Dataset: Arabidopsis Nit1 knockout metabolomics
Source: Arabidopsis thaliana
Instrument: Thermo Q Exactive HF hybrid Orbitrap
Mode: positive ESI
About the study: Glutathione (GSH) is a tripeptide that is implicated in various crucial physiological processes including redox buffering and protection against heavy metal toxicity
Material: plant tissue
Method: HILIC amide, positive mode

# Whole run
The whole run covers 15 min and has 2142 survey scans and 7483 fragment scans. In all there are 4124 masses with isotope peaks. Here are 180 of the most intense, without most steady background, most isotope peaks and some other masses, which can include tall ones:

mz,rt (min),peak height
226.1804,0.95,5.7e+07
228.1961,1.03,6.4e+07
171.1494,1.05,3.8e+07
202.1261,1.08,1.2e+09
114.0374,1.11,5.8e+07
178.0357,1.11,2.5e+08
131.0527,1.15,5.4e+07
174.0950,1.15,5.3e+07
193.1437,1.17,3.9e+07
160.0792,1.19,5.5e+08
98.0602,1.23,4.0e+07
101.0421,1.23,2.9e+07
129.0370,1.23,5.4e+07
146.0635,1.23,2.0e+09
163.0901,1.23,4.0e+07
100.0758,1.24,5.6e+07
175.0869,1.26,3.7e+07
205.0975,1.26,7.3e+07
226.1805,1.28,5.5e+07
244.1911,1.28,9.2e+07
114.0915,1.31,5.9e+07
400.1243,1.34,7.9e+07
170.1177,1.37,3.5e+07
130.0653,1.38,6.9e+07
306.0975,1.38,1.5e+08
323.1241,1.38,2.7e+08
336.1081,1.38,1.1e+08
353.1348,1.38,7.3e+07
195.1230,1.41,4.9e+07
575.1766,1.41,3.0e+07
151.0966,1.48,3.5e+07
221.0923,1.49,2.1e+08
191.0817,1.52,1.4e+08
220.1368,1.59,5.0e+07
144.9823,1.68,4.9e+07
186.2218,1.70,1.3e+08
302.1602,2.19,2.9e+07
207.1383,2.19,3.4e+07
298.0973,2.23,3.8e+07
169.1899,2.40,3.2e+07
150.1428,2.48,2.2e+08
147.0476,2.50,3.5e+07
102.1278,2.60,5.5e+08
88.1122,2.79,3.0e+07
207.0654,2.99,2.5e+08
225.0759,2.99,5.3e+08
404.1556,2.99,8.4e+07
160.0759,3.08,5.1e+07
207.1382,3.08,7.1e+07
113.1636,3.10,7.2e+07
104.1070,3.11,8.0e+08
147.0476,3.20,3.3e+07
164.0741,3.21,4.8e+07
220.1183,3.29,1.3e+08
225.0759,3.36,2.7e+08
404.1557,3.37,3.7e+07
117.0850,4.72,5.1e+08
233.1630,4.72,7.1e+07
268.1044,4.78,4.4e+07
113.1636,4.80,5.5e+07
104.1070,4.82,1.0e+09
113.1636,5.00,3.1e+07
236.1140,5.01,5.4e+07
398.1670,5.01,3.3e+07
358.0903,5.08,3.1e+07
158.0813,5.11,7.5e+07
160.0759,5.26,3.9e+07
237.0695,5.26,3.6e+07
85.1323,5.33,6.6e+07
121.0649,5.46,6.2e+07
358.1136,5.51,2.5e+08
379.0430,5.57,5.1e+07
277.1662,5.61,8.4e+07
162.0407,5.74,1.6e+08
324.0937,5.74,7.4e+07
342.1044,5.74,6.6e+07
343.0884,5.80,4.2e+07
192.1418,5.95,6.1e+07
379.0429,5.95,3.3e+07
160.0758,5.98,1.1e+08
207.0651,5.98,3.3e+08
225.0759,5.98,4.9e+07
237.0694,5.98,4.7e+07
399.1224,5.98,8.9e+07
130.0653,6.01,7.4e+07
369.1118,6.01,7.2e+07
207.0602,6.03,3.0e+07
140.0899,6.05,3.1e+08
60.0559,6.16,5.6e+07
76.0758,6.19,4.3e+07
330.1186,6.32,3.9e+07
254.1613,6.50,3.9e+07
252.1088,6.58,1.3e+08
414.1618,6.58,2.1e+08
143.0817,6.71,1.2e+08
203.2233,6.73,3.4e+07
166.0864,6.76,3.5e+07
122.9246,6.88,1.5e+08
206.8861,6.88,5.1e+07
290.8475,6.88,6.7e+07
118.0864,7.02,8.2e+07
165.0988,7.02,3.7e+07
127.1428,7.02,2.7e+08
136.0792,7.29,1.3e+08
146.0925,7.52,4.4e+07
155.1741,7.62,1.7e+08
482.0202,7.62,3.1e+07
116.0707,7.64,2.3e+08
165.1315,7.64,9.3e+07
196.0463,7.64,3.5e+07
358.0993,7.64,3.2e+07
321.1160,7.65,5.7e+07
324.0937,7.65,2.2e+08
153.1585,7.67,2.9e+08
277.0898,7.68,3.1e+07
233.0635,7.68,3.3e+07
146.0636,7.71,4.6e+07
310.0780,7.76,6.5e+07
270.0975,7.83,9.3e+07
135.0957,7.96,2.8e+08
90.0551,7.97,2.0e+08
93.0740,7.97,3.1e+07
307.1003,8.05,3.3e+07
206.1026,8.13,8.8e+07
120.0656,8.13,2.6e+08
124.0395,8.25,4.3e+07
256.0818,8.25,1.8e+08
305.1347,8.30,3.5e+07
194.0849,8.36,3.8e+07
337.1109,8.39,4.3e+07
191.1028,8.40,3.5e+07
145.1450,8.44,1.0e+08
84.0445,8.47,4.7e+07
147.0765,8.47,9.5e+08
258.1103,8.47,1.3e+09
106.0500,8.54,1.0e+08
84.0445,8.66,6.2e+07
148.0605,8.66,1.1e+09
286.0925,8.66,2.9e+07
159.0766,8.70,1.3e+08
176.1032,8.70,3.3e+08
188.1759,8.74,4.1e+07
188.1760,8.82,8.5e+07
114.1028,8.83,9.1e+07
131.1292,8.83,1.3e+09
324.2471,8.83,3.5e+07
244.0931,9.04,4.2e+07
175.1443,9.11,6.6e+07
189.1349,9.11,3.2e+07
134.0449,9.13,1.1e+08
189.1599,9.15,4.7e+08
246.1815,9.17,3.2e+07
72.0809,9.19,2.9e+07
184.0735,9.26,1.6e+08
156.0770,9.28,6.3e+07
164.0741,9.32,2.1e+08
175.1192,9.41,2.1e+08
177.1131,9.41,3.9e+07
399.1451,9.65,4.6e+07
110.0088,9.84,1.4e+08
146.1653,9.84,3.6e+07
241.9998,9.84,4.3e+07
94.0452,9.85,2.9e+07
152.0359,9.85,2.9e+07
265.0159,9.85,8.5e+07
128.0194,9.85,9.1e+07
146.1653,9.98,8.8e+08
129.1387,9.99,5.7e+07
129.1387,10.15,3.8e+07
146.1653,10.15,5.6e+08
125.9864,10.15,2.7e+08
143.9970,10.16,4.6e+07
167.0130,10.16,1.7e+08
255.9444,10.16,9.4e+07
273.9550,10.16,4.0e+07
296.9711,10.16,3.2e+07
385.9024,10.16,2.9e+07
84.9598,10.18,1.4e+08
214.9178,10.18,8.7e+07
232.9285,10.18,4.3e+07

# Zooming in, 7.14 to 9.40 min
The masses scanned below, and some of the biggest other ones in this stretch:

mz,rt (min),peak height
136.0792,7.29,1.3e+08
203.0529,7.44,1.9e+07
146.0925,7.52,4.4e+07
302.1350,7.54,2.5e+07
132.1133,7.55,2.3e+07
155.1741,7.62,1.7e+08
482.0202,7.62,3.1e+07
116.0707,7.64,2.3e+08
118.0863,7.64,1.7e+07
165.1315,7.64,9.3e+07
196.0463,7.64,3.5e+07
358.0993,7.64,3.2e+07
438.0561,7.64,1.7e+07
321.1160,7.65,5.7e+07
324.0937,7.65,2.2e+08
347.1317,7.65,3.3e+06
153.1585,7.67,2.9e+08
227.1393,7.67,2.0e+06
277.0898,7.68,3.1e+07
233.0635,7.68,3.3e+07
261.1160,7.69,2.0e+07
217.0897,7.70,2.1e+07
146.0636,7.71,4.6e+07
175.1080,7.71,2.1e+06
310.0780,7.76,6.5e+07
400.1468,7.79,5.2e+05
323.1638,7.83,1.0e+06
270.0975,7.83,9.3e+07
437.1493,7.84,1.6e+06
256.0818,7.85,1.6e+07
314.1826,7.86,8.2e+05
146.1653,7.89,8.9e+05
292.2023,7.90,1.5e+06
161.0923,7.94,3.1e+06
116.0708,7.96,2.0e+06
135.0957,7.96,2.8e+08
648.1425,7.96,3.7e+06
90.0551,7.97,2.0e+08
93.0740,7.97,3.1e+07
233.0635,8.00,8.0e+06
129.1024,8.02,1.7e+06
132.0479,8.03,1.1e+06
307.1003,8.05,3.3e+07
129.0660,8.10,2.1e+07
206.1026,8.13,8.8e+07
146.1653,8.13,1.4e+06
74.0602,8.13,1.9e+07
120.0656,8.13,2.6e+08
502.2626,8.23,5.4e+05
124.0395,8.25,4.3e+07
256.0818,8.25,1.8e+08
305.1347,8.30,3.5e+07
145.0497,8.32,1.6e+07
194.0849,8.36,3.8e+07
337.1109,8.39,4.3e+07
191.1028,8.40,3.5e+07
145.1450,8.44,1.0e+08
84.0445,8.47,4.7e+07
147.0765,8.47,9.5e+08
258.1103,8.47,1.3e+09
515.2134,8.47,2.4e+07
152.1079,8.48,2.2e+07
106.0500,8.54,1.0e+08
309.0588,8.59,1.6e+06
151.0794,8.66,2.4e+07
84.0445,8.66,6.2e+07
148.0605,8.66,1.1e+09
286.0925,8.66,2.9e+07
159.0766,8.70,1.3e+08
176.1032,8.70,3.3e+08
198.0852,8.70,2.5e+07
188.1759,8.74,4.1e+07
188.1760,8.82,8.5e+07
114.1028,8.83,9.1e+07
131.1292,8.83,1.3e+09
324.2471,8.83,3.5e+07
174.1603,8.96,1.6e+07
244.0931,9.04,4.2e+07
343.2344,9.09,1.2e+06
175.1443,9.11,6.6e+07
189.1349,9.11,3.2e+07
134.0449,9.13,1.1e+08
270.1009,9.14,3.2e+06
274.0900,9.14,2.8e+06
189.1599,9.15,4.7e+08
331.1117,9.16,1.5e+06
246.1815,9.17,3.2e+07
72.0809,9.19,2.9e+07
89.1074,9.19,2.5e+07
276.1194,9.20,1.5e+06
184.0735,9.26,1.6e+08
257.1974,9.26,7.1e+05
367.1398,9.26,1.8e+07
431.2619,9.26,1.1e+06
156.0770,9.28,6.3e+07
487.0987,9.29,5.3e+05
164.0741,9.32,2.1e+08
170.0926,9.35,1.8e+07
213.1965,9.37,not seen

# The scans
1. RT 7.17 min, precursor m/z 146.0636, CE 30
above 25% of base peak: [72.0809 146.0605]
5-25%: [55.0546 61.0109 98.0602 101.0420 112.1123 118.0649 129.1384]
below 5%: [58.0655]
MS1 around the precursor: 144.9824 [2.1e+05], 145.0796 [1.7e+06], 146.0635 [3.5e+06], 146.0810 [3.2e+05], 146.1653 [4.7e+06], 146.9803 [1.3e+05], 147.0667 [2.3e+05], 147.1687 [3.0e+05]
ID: Tentative formulas, best first: C6H12NOS+, score 0.95. Assuming C6H12NOS+: assigned ions: 101.0420 C5H9S+, 98.0602 C5H8NO+, 72.0809 C4H10N+, 61.0109 C2H5S+, 58.0655 C3H8N+, 55.0546 C4H7+. The spectrum may be mixed.

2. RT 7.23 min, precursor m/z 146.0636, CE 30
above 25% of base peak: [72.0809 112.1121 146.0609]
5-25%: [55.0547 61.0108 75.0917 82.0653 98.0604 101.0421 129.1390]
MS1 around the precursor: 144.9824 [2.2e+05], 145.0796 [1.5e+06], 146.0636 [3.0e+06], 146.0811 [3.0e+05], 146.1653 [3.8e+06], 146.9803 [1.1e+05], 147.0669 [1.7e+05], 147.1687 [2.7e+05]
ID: Fragments with one fitting formula: 98.0604 C5H8NO+, 82.0653 C5H8N+, 72.0809 C4H10N+, 55.0547 C4H7+. The spectrum may be mixed.

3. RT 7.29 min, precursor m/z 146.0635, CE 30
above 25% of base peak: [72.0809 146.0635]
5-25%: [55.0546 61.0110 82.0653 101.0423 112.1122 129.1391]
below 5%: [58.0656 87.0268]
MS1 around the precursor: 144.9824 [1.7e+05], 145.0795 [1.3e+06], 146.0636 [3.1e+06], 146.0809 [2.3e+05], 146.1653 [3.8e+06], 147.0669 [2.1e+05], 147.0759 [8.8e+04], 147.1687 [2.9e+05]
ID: Likely formula C6H11NOS ([M+H]+, ion C6H12NOS+). The spectrum may be mixed.
Peak formulas, by exact mass:
- 146.0635 precursor
- 101.0423 C5H9S+ (loss of CH3NO)
- 87.0268 C4H7S+ (loss of C2H5NO)
- 82.0653 C5H8N+ (loss of CH4OS)
- 72.0809 C4H10N+ (loss of C2H2OS)
- 61.0110 C2H5S+ (loss of C4H7NO)
- 58.0656 C3H8N+ (loss of C3H4OS)
- 55.0546 C4H7+ (loss of C2H5NOS)
Possible structures for C6H11NOS [M+H]+ (probability):
- 2-propan-2-yl-1,3-thiazolidin-4-one, CC(C)C1NC(=O)CS1: 0.07
- 6,6-dimethylthiomorpholin-3-one, CC1(C)CNC(=O)CS1: 0.05
- 2-propyl-1,3-thiazolidin-4-one, CCCC1NC(=O)CS1: 0.04
- not listed: 0.84

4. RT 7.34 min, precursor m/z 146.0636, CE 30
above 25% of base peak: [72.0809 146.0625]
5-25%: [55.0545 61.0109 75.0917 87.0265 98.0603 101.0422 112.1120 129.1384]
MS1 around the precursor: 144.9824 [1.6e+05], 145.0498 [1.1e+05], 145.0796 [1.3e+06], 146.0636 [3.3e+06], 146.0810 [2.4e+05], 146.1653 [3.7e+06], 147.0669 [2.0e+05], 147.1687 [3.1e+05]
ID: Likely formula C6H11NOS ([M+H]+, ion C6H12NOS+). The spectrum may be mixed.
Peak formulas, by exact mass:
- 146.0625 precursor
- 101.0422 C5H9S+ (loss of CH3NO)
- 98.0603 C5H8NO+ (loss of CH4S)
- 87.0265 C4H7S+ (loss of C2H5NO)
- 72.0809 C4H10N+ (loss of C2H2OS)
- 61.0109 C2H5S+ (loss of C4H7NO)
- 55.0545 C4H7+ (loss of C2H5NOS)
Possible structures for C6H11NOS [M+H]+ (probability):
- 2-propan-2-yl-1,3-thiazolidin-4-one, CC(C)C1NC(=O)CS1: 0.07
- 6,6-dimethylthiomorpholin-3-one, CC1(C)CNC(=O)CS1: 0.05
- 2-propyl-1,3-thiazolidin-4-one, CCCC1NC(=O)CS1: 0.04
- not listed: 0.84

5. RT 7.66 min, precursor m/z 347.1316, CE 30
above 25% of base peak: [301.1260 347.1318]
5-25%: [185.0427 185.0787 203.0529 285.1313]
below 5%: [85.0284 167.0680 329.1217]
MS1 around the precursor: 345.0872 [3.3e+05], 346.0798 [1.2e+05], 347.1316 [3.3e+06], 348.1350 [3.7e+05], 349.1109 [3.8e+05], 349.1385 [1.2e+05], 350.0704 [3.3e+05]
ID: Likely formula C13H24O9 ([M+Na]+, ion C13H24NaO9+).
Peak formulas, by exact mass:
- 347.1318 precursor
- 301.1260 C12H22NaO7+ (loss of CH2O2)
- 285.1313 C12H22NaO6+ (loss of CH2O3)
- 203.0529 C6H12NaO6+
- 185.0787 C7H14NaO4+
- 185.0427 C6H10NaO5+
- 167.0680 C7H12NaO3+
Possible structures for C13H24O9 [M+Na]+ (probability):
- O=C(O)C(O)CCCCCOC1OC(CO)C(O)C(O)C1O (in silico): 0.11
- not listed: 0.89

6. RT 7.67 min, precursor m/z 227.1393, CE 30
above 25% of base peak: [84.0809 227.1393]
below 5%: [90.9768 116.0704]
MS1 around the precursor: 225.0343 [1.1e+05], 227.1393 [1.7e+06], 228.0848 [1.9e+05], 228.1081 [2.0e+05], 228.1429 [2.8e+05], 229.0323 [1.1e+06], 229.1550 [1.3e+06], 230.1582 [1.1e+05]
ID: Likely formula C11H18N2O3 ([M+H]+, ion C11H19N2O3+). Class: Carboxylic acids and derivatives.
Peak formulas, by exact mass:
- 227.1393 precursor
- 84.0809 C5H10N+
Possible structures for C11H18N2O3 [M+H]+ (probability):
- 1-(piperidine-2-carbonyl)pyrrolidine-2-carboxylic acid, O=C(O)C1CCCN1C(=O)C1CCCCN1: 0.39
- not listed: 0.61

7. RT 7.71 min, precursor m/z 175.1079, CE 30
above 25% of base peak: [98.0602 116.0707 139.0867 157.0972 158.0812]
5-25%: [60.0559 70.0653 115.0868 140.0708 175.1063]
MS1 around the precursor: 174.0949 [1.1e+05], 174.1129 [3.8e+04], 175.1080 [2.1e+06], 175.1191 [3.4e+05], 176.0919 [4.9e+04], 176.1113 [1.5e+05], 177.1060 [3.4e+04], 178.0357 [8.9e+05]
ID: Likely formula C7H14N2O3 ([M+H]+, ion C7H15N2O3+). Class: Carboxylic acids and derivatives.
Peak formulas, by exact mass:
- 175.1063 precursor
- 158.0812 C7H12NO3+ (loss of NH3)
- 157.0972 C7H13N2O2+ (loss of H2O)
- 140.0708 C7H10NO2+ (loss of H2O + NH3)
- 139.0867 C7H11N2O+ (loss of 2 H2O)
- 116.0707 C5H10NO2+ (loss of C2H5NO)
- 115.0868 C5H11N2O+ (loss of C2H4O2)
- 98.0602 C5H8NO+ (loss of C2H7NO2)
- 70.0653 C4H8N+

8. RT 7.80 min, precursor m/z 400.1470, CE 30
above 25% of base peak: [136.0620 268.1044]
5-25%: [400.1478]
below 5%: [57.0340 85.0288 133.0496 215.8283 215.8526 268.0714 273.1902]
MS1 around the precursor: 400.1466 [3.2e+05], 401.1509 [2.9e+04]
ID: Likely formula C15H21N5O8 ([M+H]+, ion C15H22N5O8+).
Peak formulas, by exact mass:
- 400.1478 precursor
- 268.1044 C10H14N5O4+
- 136.0620 C5H6N5+
Possible structures for C15H21N5O8 [M+H]+ (probability):
- OCC1OC(Nc2ncnc3c2ncn3C2OC(CO)C(O)C2O)C(O)C1O: 0.17
- Nc1ncnc2c1ncn2C1OC(COC2OC(CO)C(O)C2O)C(O)C1O: 0.04
- not listed: 0.79

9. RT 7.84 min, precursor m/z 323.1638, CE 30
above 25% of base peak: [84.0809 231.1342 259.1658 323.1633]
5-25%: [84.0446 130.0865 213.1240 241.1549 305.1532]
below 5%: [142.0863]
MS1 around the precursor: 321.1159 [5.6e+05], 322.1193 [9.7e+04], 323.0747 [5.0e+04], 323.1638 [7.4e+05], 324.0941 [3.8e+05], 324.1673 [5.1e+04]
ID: Ion formula probably C13H27N2O5S+. Class: Carboxylic acids and derivatives.
Peak formulas, by exact mass:
- 323.1633 precursor
- 305.1532 C13H25N2O4S+ (loss of H2O)
- 259.1658 C12H23N2O4+ (loss of CH4OS)
- 241.1549 C12H21N2O3+
- 231.1342 C10H19N2O4+ (loss of C3H8OS)
- 213.1240 C10H17N2O3+
- 142.0863 C7H12NO2+
- 130.0865 C6H12NO2+
- 84.0809 C5H10N+
- 84.0446 C4H6NO+

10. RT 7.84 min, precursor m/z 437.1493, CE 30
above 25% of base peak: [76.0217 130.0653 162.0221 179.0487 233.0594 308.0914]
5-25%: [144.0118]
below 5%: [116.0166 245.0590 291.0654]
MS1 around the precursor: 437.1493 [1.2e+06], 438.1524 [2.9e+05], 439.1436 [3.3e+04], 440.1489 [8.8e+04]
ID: C19H24N4O6S, [M+H]+, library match (level 2). SMILES O=C(O)CNC(=O)C(CS)NC(=O)CCC(NCc1c[nH]c2ccccc12)C(=O)O.
Peak formulas, by exact mass:
- 162.0221 C5H8NO3S+ from *C(CS)C(=O)NCC(=O)O
- 144.0118 C5H6NO2S+
- 130.0653 C9H8N+ indolylmethyl (quinolinium)
- 116.0166 C4H6NOS+
- 76.0217 C2H6NS+

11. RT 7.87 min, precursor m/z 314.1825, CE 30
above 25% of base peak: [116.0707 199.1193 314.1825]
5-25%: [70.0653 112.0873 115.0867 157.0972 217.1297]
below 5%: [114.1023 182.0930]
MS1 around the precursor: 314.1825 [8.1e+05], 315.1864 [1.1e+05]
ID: Likely formula C13H23N5O4 ([M+H]+, ion C13H24N5O4+). Class: Polypeptides.
Peak formulas, by exact mass:
- 314.1825 precursor
- 217.1297 C8H17N4O3+ (loss of C5H7NO)
- 199.1193 C8H15N4O2+
- 182.0930 C8H12N3O2+
- 157.0972 C7H13N2O2+
- 116.0707 C5H10NO2+
- 115.0867 C5H11N2O+
- 114.1023 C5H12N3+
- 112.0873 C5H10N3+
- 70.0653 C4H8N+
Possible structures for C13H23N5O4 [M+H]+ (probability):
- CC(=O)NC(CCCNC(=N)N)C(=O)N1CCCC1C(=O)O (in silico): 0.21
- not listed: 0.79

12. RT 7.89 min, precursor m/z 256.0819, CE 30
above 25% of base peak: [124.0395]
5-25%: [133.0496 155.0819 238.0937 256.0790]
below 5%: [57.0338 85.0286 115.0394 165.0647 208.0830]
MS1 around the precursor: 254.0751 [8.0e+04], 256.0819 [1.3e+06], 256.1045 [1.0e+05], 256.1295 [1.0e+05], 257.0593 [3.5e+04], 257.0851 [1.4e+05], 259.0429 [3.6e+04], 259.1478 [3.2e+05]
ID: Likely ribosylnicotinic acid, O=C([O-])c1ccc[n+](C2OC(CO)C(O)C2O)c1 (C11H14NO6, [M]+). Class: Organooxygen compounds.
Peak formulas, by exact mass:
- 256.0790 precursor
- 133.0496 C5H9O4+ from *C1OC(CO)C(O)C1O
- 124.0395 C6H6NO2+ from *[n+]1cccc(C(=O)[O-])c1
Possible structures for C11H13NO6 [M]+ (probability):
- ribosylnicotinic acid, O=C([O-])c1ccc[n+](C2OC(CO)C(O)C2O)c1: 0.82
- not listed: 0.18

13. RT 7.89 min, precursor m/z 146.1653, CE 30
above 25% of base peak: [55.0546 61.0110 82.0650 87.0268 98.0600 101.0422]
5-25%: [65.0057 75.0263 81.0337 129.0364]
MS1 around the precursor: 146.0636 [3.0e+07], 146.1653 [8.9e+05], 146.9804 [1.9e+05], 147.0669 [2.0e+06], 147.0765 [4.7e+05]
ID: Likely spermidine, NCCCCNCCCN or a close isomer (C7H19N3, [M+H]+). Some main peaks are unassigned, so the spectrum may be mixed. The spectrum may be mixed.

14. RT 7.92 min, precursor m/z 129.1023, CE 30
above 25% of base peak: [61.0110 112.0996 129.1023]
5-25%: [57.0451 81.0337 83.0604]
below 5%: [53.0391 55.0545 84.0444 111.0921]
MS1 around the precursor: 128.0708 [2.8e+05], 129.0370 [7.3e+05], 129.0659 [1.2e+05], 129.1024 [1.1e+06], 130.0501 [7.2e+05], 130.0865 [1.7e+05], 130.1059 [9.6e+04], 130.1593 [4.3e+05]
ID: Likely formula C6H12N2O ([M+H]+, ion C6H13N2O+).
Peak formulas, by exact mass:
- 129.1023 precursor
- 84.0444 C4H6NO+ (loss of C2H7N)
- 83.0604 C4H7N2+ (loss of C2H6O)
- 57.0451 C2H5N2+ (loss of C4H8O)
- 55.0545 C4H7+ (loss of C2H6N2O)
Possible structures for C6H12N2O [M+H]+ (probability):
- N-(3,4,5,6-tetrahydro-2H-azepin-7-yl)hydroxylamine, ONC1=NCCCCC1: 0.19
- 1-oxido-4-aza-1-azoniabicyclo[2.2.2]octane, [O-][N+]12CCN(CC1)CC2: 0.07
- not listed: 0.74

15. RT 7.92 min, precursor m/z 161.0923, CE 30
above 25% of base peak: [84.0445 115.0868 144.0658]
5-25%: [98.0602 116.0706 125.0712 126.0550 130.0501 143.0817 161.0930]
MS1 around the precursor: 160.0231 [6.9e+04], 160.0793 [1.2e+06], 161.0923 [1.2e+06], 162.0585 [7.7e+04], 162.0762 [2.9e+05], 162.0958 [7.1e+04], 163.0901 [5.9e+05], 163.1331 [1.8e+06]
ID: [M+H]+ of C6H12N2O3; best candidate, uncertain: N5-methylglutamine, CNC(=O)CCC(N)C(=O)O. Class: Carboxylic acids and derivatives.
Peak formulas, by exact mass:
- 161.0930 precursor
- 144.0658 C6H10NO3+ (loss of NH3)
- 143.0817 C6H11N2O2+ (loss of H2O)
- 130.0501 C5H8NO3+ (loss of CH5N)
- 126.0550 C6H8NO2+ (loss of H2O + NH3)
- 125.0712 C6H9N2O+ (loss of 2 H2O)
- 116.0706 C5H10NO2+ (loss of CH3NO)
- 115.0868 C5H11N2O+ (loss of CH2O2)
- 98.0602 C5H8NO+ (loss of CH5NO2)
- 84.0445 C4H6NO+ (loss of C2H7NO2)
Possible structures for C6H12N2O3 [M+H]+ (probability):
- N5-methylglutamine, CNC(=O)CCC(N)C(=O)O: 0.68
- not listed: 0.32

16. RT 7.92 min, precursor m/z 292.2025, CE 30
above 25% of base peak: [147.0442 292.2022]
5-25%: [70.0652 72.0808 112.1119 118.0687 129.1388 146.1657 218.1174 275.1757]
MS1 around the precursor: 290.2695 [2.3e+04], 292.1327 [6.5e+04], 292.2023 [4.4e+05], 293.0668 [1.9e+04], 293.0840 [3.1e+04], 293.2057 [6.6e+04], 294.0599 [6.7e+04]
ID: [M+H]+ of C16H25N3O2; best candidate, uncertain: p-Coumaroyl spermidine, NCCCNCCCCNC(=O)C=Cc1ccc(O)cc1.
Peak formulas, by exact mass:
- 292.2022 precursor
- 275.1757 C16H23N2O2+ (loss of NH3)
- 218.1174 C13H16NO2+ (loss of C3H10N2)
- 147.0442 C9H7O2+
- 146.1657 C7H20N3+
- 129.1388 C7H17N2+
- 112.1119 C7H14N+
- 72.0808 C4H10N+
- 70.0652 C4H8N+
Possible structures for C16H25N3O2 [M+H]+ (probability):
- p-Coumaroyl spermidine, NCCCNCCCCNC(=O)C=Cc1ccc(O)cc1: 0.53
- NCCCCNCCCNC(=O)C=Cc1ccc(O)cc1 (in silico): 0.04
- not listed: 0.43

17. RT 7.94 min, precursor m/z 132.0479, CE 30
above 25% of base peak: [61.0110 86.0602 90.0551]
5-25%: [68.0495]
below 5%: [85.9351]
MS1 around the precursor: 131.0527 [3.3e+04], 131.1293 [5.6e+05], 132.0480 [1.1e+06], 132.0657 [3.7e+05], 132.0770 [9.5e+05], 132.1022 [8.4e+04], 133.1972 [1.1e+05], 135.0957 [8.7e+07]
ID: Composition C5H10NOS+; not identified further. The spectrum may be mixed.

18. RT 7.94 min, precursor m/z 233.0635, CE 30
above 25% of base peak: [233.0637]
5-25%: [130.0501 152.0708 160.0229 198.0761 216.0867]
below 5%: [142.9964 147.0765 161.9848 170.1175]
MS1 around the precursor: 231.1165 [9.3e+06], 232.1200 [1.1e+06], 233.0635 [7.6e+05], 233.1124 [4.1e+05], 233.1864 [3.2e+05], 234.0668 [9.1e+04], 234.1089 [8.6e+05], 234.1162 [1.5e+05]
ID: Composition C7H14NaO7+; not identified further. This ion alone may not settle the call. The spectrum may be mixed.

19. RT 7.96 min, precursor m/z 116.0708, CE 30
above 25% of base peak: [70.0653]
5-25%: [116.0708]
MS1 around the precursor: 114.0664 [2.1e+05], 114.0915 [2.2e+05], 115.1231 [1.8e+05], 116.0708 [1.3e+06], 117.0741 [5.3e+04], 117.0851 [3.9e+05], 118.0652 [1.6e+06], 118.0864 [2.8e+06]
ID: Likely formula C5H9NO2 ([M+H]+, ion C5H10NO2+). Class: Carboxylic acids and derivatives. A better scan would help confirm this.
Peak formulas, by exact mass:
- 116.0708 precursor
- 70.0653 C4H8N+ (loss of CH2O2)
Possible structures for C5H9NO2 [M+H]+ (probability):
- Proline, O=C(O)C1CCCN1: 0.32
- not listed: 0.68

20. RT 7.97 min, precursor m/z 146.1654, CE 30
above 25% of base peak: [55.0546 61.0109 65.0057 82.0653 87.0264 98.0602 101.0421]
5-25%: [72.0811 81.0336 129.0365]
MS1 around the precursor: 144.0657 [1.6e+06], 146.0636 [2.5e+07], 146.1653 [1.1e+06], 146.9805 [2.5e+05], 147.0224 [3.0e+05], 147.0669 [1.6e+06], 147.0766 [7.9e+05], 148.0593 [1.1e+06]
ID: Likely spermidine, NCCCCNCCCN or a close isomer (C7H19N3, [M+H]+). Some main peaks are unassigned, so the spectrum may be mixed. The spectrum may be mixed.

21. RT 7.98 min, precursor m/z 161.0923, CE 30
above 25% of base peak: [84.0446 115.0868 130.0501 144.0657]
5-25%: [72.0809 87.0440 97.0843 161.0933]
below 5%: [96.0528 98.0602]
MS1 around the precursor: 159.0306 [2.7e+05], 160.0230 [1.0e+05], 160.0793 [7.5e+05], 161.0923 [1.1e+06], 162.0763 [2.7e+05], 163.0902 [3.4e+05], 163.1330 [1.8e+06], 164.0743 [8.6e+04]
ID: [M+H]+ of C6H12N2O3; best candidate, uncertain: N5-methylglutamine, CNC(=O)CCC(N)C(=O)O. Class: Carboxylic acids and derivatives.
Peak formulas, by exact mass:
- 161.0933 precursor
- 144.0657 C6H10NO3+ (loss of NH3)
- 130.0501 C5H8NO3+ (loss of CH5N)
- 115.0868 C5H11N2O+ (loss of CH2O2)
- 98.0602 C5H8NO+ (loss of CH5NO2)
- 87.0440 C4H7O2+ (loss of C2H6N2O)
- 84.0446 C4H6NO+ (loss of C2H7NO2)
- 72.0809 C4H10N+ (loss of C2H3NO3)
Possible structures for C6H12N2O3 [M+H]+ (probability):
- N5-methylglutamine, CNC(=O)CCC(N)C(=O)O: 0.69
- not listed: 0.31

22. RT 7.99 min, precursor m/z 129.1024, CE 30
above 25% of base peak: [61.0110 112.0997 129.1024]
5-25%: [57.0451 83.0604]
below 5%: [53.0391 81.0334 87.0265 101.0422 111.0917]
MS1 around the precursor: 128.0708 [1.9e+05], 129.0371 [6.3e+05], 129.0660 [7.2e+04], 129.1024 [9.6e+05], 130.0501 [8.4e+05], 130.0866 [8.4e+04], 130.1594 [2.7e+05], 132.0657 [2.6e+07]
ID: Likely formula C6H12N2O ([M+H]+, ion C6H13N2O+).
Peak formulas, by exact mass:
- 129.1024 precursor
- 83.0604 C4H7N2+ (loss of C2H6O)
- 57.0451 C2H5N2+ (loss of C4H8O)
Possible structures for C6H12N2O [M+H]+ (probability):
- N-(3,4,5,6-tetrahydro-2H-azepin-7-yl)hydroxylamine, ONC1=NCCCCC1: 0.19
- 1-oxido-4-aza-1-azoniabicyclo[2.2.2]octane, [O-][N+]12CCN(CC1)CC2: 0.07
- not listed: 0.74

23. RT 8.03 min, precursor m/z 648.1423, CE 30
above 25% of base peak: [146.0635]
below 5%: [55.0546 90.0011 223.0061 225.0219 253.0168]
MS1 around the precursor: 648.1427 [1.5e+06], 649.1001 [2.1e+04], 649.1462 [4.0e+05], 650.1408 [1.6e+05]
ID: Tentative formulas, best first: C20H35NNaO19S+, score 0.87. Top candidate: [M+Na]+ of C20H35NO19S.

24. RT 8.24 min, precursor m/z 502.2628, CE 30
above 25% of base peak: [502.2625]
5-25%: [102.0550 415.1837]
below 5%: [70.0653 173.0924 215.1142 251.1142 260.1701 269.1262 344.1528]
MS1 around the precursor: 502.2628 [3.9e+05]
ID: Likely formula C20H35N7O8 ([M+H]+, ion C20H36N7O8+). A better scan would help confirm this.
Peak formulas, by exact mass:
- 502.2625 precursor
- 415.1837 C17H27N4O8+ (loss of C3H9N3)
- 344.1528 C8H22N7O8+
- 269.1262 C13H19NO5+•
- 251.1142 C11H15N4O3+
- 215.1142 C8H15N4O3+
- 173.0924 C7H13N2O3+
- 102.0550 C4H8NO2+
- 70.0653 C4H8N+

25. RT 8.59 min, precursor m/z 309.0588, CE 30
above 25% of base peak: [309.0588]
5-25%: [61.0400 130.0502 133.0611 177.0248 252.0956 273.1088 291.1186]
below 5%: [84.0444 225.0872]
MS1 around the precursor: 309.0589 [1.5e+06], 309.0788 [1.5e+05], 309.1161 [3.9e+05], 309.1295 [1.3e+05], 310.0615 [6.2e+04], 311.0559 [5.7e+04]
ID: Fragments with one fitting formula: 130.0502 C5H8NO3+, 84.0444 C4H6NO+. Commonly read as 84.0444 (glutamate or glutamine fragment), though other structures fit.

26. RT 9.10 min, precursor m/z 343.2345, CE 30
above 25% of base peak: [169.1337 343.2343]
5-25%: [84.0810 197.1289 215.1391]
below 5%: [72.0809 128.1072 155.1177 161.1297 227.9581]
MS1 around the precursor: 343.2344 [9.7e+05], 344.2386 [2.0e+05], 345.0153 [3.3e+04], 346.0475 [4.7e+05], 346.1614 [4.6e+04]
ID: Likely formula C16H30N4O4 ([M+H]+, ion C16H31N4O4+).
Peak formulas, by exact mass:
- 343.2343 precursor
- 215.1391 C10H19N2O3+
- 197.1289 C10H17N2O2+
- 169.1337 C9H17N2O+
- 84.0810 C5H10N+

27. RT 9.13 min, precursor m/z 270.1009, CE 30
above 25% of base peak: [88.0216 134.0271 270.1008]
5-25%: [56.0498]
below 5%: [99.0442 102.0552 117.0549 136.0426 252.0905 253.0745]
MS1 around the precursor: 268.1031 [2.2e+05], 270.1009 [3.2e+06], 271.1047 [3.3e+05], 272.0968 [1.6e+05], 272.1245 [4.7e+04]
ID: Likely formula C9H19NO6S ([M+H]+, ion C9H20NO6S+). Class: Carboxylic acids and derivatives.
Peak formulas, by exact mass:
- 270.1008 precursor
- 134.0271 C4H8NO2S+
- 102.0552 C4H8NO2+
- 88.0216 C3H6NS+
- 56.0498 C3H6N+
Possible structures for C9H19NO6S [M+H]+ (probability):
- NC(CCSCC(O)C(O)C(O)CO)C(=O)O (in silico): 0.18
- not listed: 0.82

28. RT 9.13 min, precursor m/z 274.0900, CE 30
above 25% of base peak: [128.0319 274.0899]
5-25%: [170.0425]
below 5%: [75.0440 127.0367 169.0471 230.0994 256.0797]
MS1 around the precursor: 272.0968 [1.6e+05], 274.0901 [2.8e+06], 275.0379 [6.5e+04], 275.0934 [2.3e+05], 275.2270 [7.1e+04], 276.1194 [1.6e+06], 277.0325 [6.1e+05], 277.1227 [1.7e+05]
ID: Likely formula C9H17NO7 ([M+Na]+, ion C9H17NNaO7+).
Peak formulas, by exact mass:
- 274.0899 precursor
- 170.0425 C5H9NNaO4+
- 128.0319 C3H7NNaO3+
- 127.0367 C4H8NaO3+
Possible structures for C9H17NO7 [M+Na]+ (probability):
- CC1OC(OCC(N)C(=O)O)C(O)C(O)C1O: 0.28
- CC1OC(NC(CO)C(=O)O)C(O)C(O)C1O: 0.11
- not listed: 0.61

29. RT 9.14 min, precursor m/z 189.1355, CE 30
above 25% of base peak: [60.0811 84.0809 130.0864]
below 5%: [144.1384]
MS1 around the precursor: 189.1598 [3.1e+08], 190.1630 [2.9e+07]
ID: Composition C7H17N4O2+; not identified further. Class: Carboxylic acids and derivatives.
Peak formulas, by exact mass:
- 130.0864 C6H12NO2+ (loss of CH5N3)
- 84.0809 C5H10N+
- 60.0811 C3H10N+

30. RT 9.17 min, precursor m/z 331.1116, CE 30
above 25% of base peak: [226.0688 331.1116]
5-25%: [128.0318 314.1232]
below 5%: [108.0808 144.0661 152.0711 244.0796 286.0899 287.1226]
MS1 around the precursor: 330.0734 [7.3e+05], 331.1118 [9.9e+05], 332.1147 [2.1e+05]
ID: Likely formula C11H20N2O8 ([M+Na]+, ion C11H20N2NaO8+). Class: Organooxygen compounds.
Peak formulas, by exact mass:
- 331.1116 precursor
- 287.1226 C10H20N2NaO6+ (loss of CO2)
- 286.0899 C10H17NNaO7+ (loss of CH3NO)
- 244.0796 C8H15NNaO6+ (loss of C3H5NO2)
- 226.0688 C8H13NNaO5+
- 152.0711 C8H10NO2+
- 144.0661 C6H10NO3+
- 128.0318 C3H7NNaO3+
- 108.0808 C7H10N+
Possible structures for C11H20N2O8 [M+Na]+ (probability):
- Tn Antigen, CC(=O)NC1C(OCC(N)C(=O)O)OC(CO)C(O)C1O: 0.48
- CC(=O)NC1C(NC(CO)C(=O)O)OC(CO)C(O)C1O: 0.04
- not listed: 0.48

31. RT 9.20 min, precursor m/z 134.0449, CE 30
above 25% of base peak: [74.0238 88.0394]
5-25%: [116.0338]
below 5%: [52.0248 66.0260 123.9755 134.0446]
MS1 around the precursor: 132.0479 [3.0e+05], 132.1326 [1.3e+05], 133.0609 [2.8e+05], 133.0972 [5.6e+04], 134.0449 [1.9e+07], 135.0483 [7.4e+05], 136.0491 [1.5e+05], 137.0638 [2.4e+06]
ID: Composition C4H8NO4+; not identified further. Class: Carboxylic acids and derivatives.
Peak formulas, by exact mass:
- 134.0446 precursor
- 116.0338 C4H6NO3+ (loss of H2O)
- 88.0394 C3H6NO2+ (loss of CH2O2)
- 74.0238 C2H4NO2+ (loss of C2H4O2)

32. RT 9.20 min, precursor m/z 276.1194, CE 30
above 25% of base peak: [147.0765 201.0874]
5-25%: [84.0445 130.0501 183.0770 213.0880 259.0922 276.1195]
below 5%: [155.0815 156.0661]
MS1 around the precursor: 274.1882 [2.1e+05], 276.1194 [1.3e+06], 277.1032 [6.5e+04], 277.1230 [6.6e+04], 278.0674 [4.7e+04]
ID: Composition C10H18N3O6+; not identified further. Class: Carboxylic acids and derivatives.
Peak formulas, by exact mass:
- 276.1195 precursor
- 259.0922 C10H15N2O6+ (loss of NH3)
- 213.0880 C9H13N2O4+ (loss of CH5NO2)
- 201.0874 C8H13N2O4+ (loss of C2H5NO2)
- 183.0770 C8H11N2O3+ (loss of C2H7NO3)
- 156.0661 C7H10NO3+
- 147.0765 C5H11N2O3+
- 130.0501 C5H8NO3+
- 84.0445 C4H6NO+

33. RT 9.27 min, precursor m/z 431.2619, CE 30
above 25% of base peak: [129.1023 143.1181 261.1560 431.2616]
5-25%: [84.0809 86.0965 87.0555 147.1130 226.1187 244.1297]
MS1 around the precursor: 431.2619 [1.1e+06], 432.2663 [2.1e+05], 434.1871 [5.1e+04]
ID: Likely formula C18H34N6O6 ([M+H]+, ion C18H35N6O6+). Class: Polypeptides.
Peak formulas, by exact mass:
- 431.2616 precursor
- 261.1560 C10H21N4O4+
- 244.1297 C10H18N3O4+
- 226.1187 C10H16N3O3+
- 147.1130 C6H15N2O2+
- 143.1181 C7H15N2O+
- 129.1023 C6H13N2O+
- 87.0555 C3H7N2O+
- 86.0965 C5H12N+
- 84.0809 C5H10N+

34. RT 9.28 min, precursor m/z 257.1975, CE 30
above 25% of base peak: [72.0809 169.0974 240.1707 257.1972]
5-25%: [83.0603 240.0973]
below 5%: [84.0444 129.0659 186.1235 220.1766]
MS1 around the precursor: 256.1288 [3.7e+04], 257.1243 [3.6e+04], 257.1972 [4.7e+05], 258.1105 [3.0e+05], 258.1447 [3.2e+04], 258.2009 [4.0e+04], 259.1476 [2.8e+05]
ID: Likely formula C12H24N4O2 ([M+H]+, ion C12H25N4O2+). Class: Carboxylic acids and derivatives.
Peak formulas, by exact mass:
- 257.1972 precursor
- 240.1707 C12H22N3O2+ (loss of NH3)
- 169.0974 C8H13N2O2+ (loss of C4H12N2)
- 83.0603 C4H7N2+
- 72.0809 C4H10N+
Possible structures for C12H24N4O2 [M+H]+ (probability):
- NCCCCNCCCNC(=O)C1CCC(=O)N1 (in silico): 0.16
- not listed: 0.84

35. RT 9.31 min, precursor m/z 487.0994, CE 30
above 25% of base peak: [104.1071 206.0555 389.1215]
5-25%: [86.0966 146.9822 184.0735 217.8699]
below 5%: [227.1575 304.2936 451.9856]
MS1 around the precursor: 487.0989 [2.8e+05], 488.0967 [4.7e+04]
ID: Losses from the precursor: H3PO4 to 389.1215. Fragments with one fitting formula: 104.1071 C5H14NO+, 86.0966 C5H12N+. Commonly read as 104.1071 (choline), though other structures fit.

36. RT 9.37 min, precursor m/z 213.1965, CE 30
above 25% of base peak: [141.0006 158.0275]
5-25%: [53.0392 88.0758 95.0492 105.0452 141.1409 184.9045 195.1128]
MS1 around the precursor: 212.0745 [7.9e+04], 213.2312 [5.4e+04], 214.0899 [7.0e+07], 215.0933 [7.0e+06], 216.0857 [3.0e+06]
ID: Fragments with one fitting formula: 88.0758 C4H10NO+.

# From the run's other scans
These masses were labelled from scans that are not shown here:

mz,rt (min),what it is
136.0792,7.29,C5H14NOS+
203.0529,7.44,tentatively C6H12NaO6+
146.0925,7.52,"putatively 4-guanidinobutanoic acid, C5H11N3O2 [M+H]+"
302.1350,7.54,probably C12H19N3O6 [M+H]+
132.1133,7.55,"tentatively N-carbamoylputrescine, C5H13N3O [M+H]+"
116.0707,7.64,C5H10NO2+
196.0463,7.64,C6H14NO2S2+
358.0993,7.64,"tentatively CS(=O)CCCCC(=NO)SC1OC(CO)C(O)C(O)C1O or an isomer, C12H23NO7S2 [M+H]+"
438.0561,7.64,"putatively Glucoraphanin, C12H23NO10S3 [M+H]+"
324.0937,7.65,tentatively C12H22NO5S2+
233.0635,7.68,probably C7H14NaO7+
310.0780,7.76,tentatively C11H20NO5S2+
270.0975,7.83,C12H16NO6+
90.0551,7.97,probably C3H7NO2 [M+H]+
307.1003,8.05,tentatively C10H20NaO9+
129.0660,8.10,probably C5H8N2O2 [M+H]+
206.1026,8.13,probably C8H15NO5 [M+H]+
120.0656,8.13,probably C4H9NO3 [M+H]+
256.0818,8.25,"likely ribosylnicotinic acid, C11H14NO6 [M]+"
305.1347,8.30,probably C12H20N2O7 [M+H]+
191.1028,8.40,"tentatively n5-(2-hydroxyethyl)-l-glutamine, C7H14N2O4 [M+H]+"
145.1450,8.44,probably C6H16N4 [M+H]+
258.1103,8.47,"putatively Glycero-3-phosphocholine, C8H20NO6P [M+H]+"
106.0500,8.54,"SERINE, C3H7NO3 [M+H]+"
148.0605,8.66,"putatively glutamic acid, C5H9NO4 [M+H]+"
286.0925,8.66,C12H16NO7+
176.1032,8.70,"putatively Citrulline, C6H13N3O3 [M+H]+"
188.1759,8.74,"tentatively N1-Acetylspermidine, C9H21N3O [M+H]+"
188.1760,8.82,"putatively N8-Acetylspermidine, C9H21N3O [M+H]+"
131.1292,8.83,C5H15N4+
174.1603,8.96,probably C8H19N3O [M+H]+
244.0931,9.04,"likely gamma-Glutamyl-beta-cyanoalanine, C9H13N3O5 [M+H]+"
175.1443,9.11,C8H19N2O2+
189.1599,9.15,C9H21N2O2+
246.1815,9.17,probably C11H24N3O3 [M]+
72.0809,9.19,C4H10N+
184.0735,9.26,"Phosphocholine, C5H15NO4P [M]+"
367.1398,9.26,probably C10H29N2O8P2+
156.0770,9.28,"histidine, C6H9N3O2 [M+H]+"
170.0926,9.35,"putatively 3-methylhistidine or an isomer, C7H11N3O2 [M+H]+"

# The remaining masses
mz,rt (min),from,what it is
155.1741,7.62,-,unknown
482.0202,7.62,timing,probably [M+2Na-H]+ of the molecule that gives 438.0561 (putatively Glucoraphanin)
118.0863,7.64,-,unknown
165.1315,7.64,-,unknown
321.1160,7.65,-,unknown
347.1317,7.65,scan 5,probably C13H24O9 [M+Na]+
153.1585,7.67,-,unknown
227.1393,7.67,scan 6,probably C11H18N2O3 [M+H]+
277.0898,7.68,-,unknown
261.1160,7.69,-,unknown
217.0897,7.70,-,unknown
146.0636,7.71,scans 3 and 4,probably C6H11NOS [M+H]+ (the spectrum may be mixed)
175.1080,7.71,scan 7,probably C7H14N2O3 [M+H]+
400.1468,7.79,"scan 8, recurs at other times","probably C15H21N5O8 [M+H]+ (perhaps background, or a peak's tail)"
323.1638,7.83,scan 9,tentatively C13H27N2O5S+
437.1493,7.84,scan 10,"putatively O=C(O)CNC(=O)C(CS)NC(=O)CCC(NCc1c[nH]c2ccccc12)C(=O)O, C19H24N4O6S [M+H]+"
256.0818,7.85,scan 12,"likely ribosylnicotinic acid, C11H14NO6 [M]+"
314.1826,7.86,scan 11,probably C13H23N5O4 [M+H]+
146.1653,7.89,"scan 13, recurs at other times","likely spermidine or an isomer, C7H19N3 [M+H]+ (the spectrum may be mixed) (perhaps background, or a peak's tail)"
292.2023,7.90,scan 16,"tentatively p-Coumaroyl spermidine, C16H25N3O2 [M+H]+"
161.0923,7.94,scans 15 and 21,"tentatively N5-methylglutamine, C6H12N2O3 [M+H]+"
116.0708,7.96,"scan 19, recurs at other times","probably C5H9NO2 [M+H]+ (perhaps background, or a peak's tail)"
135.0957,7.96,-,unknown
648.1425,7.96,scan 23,unknown
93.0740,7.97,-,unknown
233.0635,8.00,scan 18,probably C7H14NaO7+ (the spectrum may be mixed)
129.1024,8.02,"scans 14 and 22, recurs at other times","probably C6H12N2O [M+H]+ (perhaps background, or a peak's tail)"
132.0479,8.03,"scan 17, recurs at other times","probably C5H10NOS+ (the spectrum may be mixed) (perhaps background, or a peak's tail)"
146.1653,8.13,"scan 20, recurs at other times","likely spermidine or an isomer, C7H19N3 [M+H]+ (the spectrum may be mixed) (perhaps background, or a peak's tail)"
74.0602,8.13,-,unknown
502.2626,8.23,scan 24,probably C20H35N7O8 [M+H]+
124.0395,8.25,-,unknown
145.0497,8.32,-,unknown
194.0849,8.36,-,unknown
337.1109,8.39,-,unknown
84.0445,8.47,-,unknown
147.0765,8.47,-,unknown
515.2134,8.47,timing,probably [2M+H]+ of the molecule that gives 258.1103 (putatively Glycero-3-phosphocholine)
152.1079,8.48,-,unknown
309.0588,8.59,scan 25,unknown
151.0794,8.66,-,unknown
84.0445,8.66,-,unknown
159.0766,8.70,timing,probably [M+H-NH3]+ of the molecule that gives 176.1032 (putatively Citrulline)
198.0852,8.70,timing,probably [M+Na]+ of the molecule that gives 176.1032 (putatively Citrulline)
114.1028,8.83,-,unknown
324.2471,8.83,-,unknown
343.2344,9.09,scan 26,probably C16H30N4O4 [M+H]+
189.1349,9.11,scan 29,C7H17N4O2+
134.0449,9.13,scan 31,C4H8NO4+
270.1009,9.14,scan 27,probably C9H19NO6S [M+H]+
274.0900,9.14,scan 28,probably C9H17NO7 [M+Na]+
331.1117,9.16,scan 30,probably C11H20N2O8 [M+Na]+
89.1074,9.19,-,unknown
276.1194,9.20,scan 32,C10H18N3O6+
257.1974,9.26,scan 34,probably C12H24N4O2 [M+H]+
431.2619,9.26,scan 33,probably C18H34N6O6 [M+H]+
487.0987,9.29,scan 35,unknown
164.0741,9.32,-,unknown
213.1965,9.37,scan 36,unknown

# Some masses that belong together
- At 7.64 min, 2 masses probably come from one molecule, putatively Glucoraphanin (C12H23NO10S3): 438.0561 [M+H]+ and 482.0202 [M+2Na-H]+.
- At 8.47 min, 2 masses probably come from one molecule, putatively Glycero-3-phosphocholine (C8H20NO6P): 258.1103 [M+H]+ and 515.2134 [2M+H]+.
- At 8.70 min, 3 masses probably come from one molecule, putatively Citrulline (C6H13N3O3): 176.1032 [M+H]+, 198.0852 [M+Na]+ and 159.0766 [M+H-NH3]+.